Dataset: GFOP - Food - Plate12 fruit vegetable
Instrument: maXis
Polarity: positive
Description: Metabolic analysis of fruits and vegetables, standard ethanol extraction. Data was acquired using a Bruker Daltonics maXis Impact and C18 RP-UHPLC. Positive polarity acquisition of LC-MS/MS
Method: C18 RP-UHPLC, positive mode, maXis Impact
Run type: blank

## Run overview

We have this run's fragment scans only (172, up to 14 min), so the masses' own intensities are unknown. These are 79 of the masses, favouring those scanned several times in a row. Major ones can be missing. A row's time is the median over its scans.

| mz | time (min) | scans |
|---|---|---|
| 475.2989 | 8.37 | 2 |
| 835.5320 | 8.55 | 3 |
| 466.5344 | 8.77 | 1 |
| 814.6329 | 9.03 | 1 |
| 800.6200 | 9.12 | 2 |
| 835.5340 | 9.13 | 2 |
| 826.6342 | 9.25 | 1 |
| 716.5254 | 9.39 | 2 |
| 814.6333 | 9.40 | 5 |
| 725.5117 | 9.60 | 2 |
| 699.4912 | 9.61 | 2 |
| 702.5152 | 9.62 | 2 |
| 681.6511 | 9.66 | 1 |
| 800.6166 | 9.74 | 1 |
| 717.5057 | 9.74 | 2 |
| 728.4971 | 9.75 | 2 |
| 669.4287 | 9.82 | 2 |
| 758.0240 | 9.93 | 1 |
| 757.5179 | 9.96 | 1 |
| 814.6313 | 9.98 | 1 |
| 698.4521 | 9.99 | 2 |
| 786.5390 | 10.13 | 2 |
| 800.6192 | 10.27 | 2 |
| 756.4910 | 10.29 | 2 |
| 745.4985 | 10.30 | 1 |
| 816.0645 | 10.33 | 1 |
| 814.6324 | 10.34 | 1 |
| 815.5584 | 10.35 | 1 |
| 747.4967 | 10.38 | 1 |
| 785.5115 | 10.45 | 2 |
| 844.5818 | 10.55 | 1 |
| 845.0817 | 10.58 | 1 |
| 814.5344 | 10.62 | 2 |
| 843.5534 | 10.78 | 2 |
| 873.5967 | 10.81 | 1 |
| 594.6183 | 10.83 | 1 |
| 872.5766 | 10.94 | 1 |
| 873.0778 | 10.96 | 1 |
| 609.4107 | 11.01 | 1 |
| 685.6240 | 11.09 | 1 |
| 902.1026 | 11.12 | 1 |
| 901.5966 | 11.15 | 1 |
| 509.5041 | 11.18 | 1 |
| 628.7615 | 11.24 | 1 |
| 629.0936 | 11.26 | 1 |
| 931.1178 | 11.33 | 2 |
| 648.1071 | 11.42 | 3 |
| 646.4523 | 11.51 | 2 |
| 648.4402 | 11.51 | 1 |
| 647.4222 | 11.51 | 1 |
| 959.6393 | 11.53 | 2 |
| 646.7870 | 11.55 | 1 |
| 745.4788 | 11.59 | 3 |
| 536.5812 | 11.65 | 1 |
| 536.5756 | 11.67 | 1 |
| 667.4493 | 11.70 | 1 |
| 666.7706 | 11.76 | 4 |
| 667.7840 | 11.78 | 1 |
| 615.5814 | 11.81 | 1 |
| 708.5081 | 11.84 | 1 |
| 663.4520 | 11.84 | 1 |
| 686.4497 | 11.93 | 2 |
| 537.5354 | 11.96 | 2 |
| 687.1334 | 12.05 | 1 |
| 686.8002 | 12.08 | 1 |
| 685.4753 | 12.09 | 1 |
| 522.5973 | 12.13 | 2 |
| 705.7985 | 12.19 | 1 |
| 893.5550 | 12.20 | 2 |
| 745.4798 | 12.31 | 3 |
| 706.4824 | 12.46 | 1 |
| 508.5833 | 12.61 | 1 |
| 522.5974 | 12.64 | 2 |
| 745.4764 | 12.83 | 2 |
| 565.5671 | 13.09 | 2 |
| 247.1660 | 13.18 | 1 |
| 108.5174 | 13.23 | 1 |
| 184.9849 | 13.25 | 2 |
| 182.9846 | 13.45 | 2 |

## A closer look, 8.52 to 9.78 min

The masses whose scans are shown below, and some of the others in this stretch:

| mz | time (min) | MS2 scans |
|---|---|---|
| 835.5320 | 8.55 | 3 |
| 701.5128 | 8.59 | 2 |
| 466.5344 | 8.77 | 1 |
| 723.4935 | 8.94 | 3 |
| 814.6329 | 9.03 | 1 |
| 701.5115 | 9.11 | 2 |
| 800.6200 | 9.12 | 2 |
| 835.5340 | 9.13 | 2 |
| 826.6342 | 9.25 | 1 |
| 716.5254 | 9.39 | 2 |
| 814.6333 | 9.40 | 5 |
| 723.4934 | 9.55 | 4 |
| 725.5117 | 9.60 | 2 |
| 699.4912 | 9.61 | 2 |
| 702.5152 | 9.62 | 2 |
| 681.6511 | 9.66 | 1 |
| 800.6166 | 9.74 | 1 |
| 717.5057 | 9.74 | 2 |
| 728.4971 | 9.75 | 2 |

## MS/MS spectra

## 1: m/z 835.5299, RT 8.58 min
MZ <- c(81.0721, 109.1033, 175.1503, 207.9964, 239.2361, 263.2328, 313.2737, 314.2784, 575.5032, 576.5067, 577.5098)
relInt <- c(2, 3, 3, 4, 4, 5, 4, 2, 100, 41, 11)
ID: Tentatively the lipid PI 34:2 (C43H79O13P, [M+H]+).
Peak assignments:
239.2361 C16H31O+
575.5032 C37H67O4+

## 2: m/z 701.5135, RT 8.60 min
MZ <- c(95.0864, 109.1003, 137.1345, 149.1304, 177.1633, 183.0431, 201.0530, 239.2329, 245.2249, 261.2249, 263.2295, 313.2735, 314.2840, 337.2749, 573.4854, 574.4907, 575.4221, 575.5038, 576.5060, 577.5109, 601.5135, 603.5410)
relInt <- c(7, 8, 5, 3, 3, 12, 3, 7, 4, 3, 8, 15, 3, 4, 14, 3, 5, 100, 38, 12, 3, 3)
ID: Tentatively 1-palmitoyl-2-linoleoyl-glycero-3-phosphoethanol, CCCCCC=CCC=CCCCCCCCC(=O)OC(COC(=O)CCCCCCCCCCCCCCC)COP(=O)(O)OCC or a related isomer (C39H73O8P, [M+H]+).
Peak assignments:
95.0864 C7H11+
109.1003 C8H13+
183.0431 C12H7O2+
245.2249 C18H29+
313.2735 C19H37O3+
573.4854 C37H65O4+
575.5038 C37H67O4+

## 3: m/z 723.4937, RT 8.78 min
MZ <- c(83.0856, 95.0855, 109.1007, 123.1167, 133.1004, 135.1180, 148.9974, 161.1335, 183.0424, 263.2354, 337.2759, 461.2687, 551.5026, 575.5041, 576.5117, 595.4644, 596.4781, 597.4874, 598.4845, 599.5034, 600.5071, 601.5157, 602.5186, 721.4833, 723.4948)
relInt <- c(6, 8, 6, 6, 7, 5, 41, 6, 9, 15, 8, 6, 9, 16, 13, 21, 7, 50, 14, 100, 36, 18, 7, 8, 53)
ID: Ion formula C39H73NaO8P+; adduct and structure open. Another ion of the same compound would help confirm this.
Peak assignments:
83.0856 C6H11+
95.0855 C7H11+
109.1007 C8H13+
123.1167 C9H15+
133.1004 C10H13+
148.9974 C2H7NaO4P+
161.1335 C12H17+
337.2759 C21H37O3+
461.2687 C23H42O7P+
599.5034 C37H68NaO4+
601.5157 C37H70NaO4+
723.4948 C39H73NaO8P+ (precursor)

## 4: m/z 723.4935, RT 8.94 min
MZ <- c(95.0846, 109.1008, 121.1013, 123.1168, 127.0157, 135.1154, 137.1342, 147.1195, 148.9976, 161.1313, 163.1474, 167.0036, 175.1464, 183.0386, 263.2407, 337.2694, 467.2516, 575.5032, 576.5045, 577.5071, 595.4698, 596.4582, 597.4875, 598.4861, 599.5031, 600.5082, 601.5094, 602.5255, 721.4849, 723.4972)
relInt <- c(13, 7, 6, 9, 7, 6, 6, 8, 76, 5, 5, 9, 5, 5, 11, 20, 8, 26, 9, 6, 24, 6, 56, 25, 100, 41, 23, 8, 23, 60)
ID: Ion C39H73NaO8P+, likely [M+Na]+ of C39H73O8P; structure open. Another ion of the same compound would help confirm this.
Peak assignments:
95.0846 C7H11+
109.1008 C8H13+
121.1013 C9H13+
123.1168 C9H15+
148.9976 C2H7NaO4P+
163.1474 C12H19+
337.2694 C19H38NaO3+
467.2516 C23H41NaO6P+
599.5031 C37H68NaO4+
723.4972 C39H73NaO8P+ (precursor)

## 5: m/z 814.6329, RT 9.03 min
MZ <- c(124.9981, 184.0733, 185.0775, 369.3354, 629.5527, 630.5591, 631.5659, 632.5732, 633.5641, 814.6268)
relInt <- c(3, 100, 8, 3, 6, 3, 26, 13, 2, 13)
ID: Lipid: PC 38:2 (C46H88NO8P, [M+H]+).
Peak assignments:
184.0733 C5H15NO4P+
631.5659 C41H75O4+
814.6268 C46H89NO8P+ (precursor)

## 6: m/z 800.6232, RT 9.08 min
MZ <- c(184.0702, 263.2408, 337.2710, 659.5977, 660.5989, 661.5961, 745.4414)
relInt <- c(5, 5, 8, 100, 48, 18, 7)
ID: Ion formula C45H87NO8P+; adduct and structure open.
Peak assignments:
659.5977 C43H79O4+

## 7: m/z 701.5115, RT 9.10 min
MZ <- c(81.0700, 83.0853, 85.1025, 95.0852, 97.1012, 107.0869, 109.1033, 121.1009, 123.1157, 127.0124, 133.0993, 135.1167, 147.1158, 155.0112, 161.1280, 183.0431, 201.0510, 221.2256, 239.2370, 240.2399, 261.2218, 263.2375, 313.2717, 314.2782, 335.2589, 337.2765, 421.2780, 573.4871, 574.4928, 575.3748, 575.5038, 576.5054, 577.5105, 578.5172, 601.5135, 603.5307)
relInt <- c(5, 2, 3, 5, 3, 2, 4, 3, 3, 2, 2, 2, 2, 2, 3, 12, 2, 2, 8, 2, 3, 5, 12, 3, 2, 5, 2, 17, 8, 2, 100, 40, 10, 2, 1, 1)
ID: Tentatively 1-palmitoyl-2-linoleoyl-glycero-3-phosphoethanol, CCCCCC=CCC=CCCCCCCCC(=O)OC(COC(=O)CCCCCCCCCCCCCCC)COP(=O)(O)OCC or a related isomer (C39H73O8P, [M+H]+).
Peak assignments:
81.0700 C6H9+
95.0852 C7H11+
183.0431 C12H7O2+
239.2370 C16H31O+
263.2375 C18H31O+
313.2717 C19H37O3+
573.4871 C37H65O4+
575.5038 C37H67O4+

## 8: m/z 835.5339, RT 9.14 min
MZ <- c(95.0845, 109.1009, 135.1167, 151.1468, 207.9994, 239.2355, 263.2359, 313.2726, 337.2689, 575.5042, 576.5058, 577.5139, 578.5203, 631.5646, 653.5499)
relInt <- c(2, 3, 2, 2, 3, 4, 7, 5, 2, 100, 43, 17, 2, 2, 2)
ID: Tentatively the lipid PI 34:2 (C43H79O13P, [M+H]+).
Peak assignments:
239.2355 C16H31O+
263.2359 C18H31O+
313.2726 C19H37O3+
575.5042 C37H67O4+

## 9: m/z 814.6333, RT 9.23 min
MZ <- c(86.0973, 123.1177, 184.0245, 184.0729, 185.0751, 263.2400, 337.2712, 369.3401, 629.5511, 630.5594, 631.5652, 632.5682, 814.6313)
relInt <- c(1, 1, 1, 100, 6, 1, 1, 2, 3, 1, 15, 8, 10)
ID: phosphatidylcholine; PC 38:2; C46H88NO8P; [M+H]+.
Peak assignments:
184.0729 C5H15NO4P+
631.5652 C41H75O4+
814.6313 C46H89NO8P+ (precursor)

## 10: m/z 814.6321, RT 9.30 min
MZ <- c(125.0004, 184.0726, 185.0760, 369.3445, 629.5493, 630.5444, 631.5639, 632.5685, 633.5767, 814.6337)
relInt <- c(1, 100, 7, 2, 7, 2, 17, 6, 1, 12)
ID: [M+H]+ of PC 38:2, C46H88NO8P (rule-based lipid annotation).
Peak assignments:
184.0726 C5H15NO4P+
629.5493 C41H73O4+
631.5639 C41H75O4+
814.6337 C46H89NO8P+ (precursor)

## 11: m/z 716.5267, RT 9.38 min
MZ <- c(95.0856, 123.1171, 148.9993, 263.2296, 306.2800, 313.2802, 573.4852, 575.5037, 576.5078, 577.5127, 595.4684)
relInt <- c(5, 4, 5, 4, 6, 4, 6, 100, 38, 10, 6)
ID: phosphatidylethanolamine; PE 34:2; C39H74NO8P; [M+H]+.
Peak assignments:
95.0856 C7H11+
148.9993 C4H6O4P+
306.2800 C20H36NO+
573.4852 C37H65O4+
575.5037 C37H67O4+
595.4684 C32H68O7P+

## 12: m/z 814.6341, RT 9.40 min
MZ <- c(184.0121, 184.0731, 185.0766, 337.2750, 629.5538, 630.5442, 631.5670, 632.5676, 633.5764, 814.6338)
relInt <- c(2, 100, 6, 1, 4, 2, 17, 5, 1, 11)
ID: Level 3: PC 38:2 | C46H88NO8P | [M+H]+.
Peak assignments:
184.0731 C5H15NO4P+
631.5670 C41H75O4+
814.6338 C46H89NO8P+ (precursor)

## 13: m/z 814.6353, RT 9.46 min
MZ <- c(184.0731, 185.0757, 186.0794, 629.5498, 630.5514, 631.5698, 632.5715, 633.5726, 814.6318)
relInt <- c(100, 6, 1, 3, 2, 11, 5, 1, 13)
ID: Lipid: PC 38:2 (C46H88NO8P, [M+H]+).
Peak assignments:
184.0731 C5H15NO4P+
814.6318 C46H89NO8P+ (precursor)

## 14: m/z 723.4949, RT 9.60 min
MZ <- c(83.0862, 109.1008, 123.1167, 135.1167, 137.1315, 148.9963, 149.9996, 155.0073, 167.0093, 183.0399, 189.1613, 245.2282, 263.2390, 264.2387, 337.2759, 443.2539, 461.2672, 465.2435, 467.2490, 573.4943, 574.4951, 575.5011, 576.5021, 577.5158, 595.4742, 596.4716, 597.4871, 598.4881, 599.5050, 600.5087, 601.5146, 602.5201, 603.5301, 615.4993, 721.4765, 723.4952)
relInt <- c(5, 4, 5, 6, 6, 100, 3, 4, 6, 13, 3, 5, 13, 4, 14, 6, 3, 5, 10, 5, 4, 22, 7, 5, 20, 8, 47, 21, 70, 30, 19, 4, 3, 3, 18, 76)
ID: Ion formula C39H73NaO8P+; adduct and structure open. Another ion of the same compound would help confirm this.

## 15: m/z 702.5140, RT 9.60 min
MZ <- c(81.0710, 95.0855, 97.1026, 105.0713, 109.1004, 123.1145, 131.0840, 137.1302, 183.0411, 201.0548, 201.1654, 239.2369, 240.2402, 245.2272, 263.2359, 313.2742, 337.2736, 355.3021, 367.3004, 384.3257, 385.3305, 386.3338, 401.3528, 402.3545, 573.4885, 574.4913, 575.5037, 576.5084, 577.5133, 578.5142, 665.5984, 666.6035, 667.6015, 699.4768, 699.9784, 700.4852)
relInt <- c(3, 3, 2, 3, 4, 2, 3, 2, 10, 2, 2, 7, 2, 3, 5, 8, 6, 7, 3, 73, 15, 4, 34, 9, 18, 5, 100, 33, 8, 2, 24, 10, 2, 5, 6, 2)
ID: Ion C39H74O8P+, likely [M+H]+ of C39H73O8P; structure open. The selected precursor is its M+1 isotope peak.

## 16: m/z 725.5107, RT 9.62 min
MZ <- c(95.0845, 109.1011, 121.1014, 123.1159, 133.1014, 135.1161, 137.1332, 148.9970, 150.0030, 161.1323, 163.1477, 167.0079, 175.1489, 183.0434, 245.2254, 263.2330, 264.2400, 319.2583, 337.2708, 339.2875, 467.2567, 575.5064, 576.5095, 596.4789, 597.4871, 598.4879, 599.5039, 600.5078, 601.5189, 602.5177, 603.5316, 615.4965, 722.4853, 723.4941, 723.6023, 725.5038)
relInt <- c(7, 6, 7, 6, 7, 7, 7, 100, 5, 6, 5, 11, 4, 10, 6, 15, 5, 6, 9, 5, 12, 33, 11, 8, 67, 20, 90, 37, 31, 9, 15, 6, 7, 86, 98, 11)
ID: Ion formula C41H74O8P+; adduct and structure open. This scan alone may not settle the call.

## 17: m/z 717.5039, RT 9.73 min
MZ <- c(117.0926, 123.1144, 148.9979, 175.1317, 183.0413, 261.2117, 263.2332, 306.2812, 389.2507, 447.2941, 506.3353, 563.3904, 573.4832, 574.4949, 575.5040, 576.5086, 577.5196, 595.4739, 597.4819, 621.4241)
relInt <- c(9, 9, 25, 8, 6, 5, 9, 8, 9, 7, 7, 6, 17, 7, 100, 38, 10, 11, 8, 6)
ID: Best ion formula, uncertain: C39H74O9P+. This scan alone may not settle the call.
Possible structures for C39H73O9P [M+H]+ (probability):
Phosphatidyl ethanol, CCCCCCC=CCCCCCCCC(=O)OC(COC(=O)CCCCCCCC=CCCCCCCCC)COP(=O)(O)OCCO 0.24
CCCCCCC=CCCCCCCCCCC(=O)OC(COC(=O)CCCCCCCC=CCCCCCC)COP(=O)(O)OCCO 0.18
something else 0.58
Peak assignments:
175.1317 C9H19O3+
183.0413 C5H12O5P+
575.5040 C37H67O4+
577.5196 C37H69O4+
597.4819 C32H70O7P+
621.4241 C36H62O6P+

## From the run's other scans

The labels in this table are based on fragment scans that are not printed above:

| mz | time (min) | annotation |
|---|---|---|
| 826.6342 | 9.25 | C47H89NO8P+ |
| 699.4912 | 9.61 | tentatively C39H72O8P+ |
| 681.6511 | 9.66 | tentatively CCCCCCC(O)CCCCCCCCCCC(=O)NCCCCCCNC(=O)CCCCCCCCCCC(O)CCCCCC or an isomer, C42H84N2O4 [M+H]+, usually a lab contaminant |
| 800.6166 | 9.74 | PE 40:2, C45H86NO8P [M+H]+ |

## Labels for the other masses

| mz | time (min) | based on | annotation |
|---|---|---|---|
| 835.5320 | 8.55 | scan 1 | tentatively PI 34:2, C43H79O13P [M+H]+ |
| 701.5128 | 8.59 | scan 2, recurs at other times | tentatively 1-palmitoyl-2-linoleoyl-glycero-3-phosphoethanol or an isomer, C39H73O8P [M+H]+ (perhaps background, or a peak's tail) |
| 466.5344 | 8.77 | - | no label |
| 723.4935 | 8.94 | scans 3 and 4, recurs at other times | probably C39H73O8P [M+Na]+ (perhaps background, or a peak's tail) |
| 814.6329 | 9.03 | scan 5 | PC 38:2, C46H88NO8P [M+H]+ |
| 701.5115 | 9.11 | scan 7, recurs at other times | tentatively 1-palmitoyl-2-linoleoyl-glycero-3-phosphoethanol or an isomer, C39H73O8P [M+H]+ (perhaps background, or a peak's tail) |
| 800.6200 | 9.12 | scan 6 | C45H87NO8P+ |
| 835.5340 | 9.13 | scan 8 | tentatively PI 34:2, C43H79O13P [M+H]+ |
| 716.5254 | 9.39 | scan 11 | PE 34:2, C39H74NO8P [M+H]+ |
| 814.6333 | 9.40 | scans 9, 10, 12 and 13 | PC 38:2, C46H88NO8P [M+H]+ |
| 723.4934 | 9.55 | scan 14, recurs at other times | probably C39H73NaO8P+ (perhaps background, or a peak's tail) |
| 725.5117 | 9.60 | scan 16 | probably C41H74O8P+ |
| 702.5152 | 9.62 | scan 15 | perhaps an isotope peak of C39H74O8P+ |
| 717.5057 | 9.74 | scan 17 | tentatively C39H74O9P+ |
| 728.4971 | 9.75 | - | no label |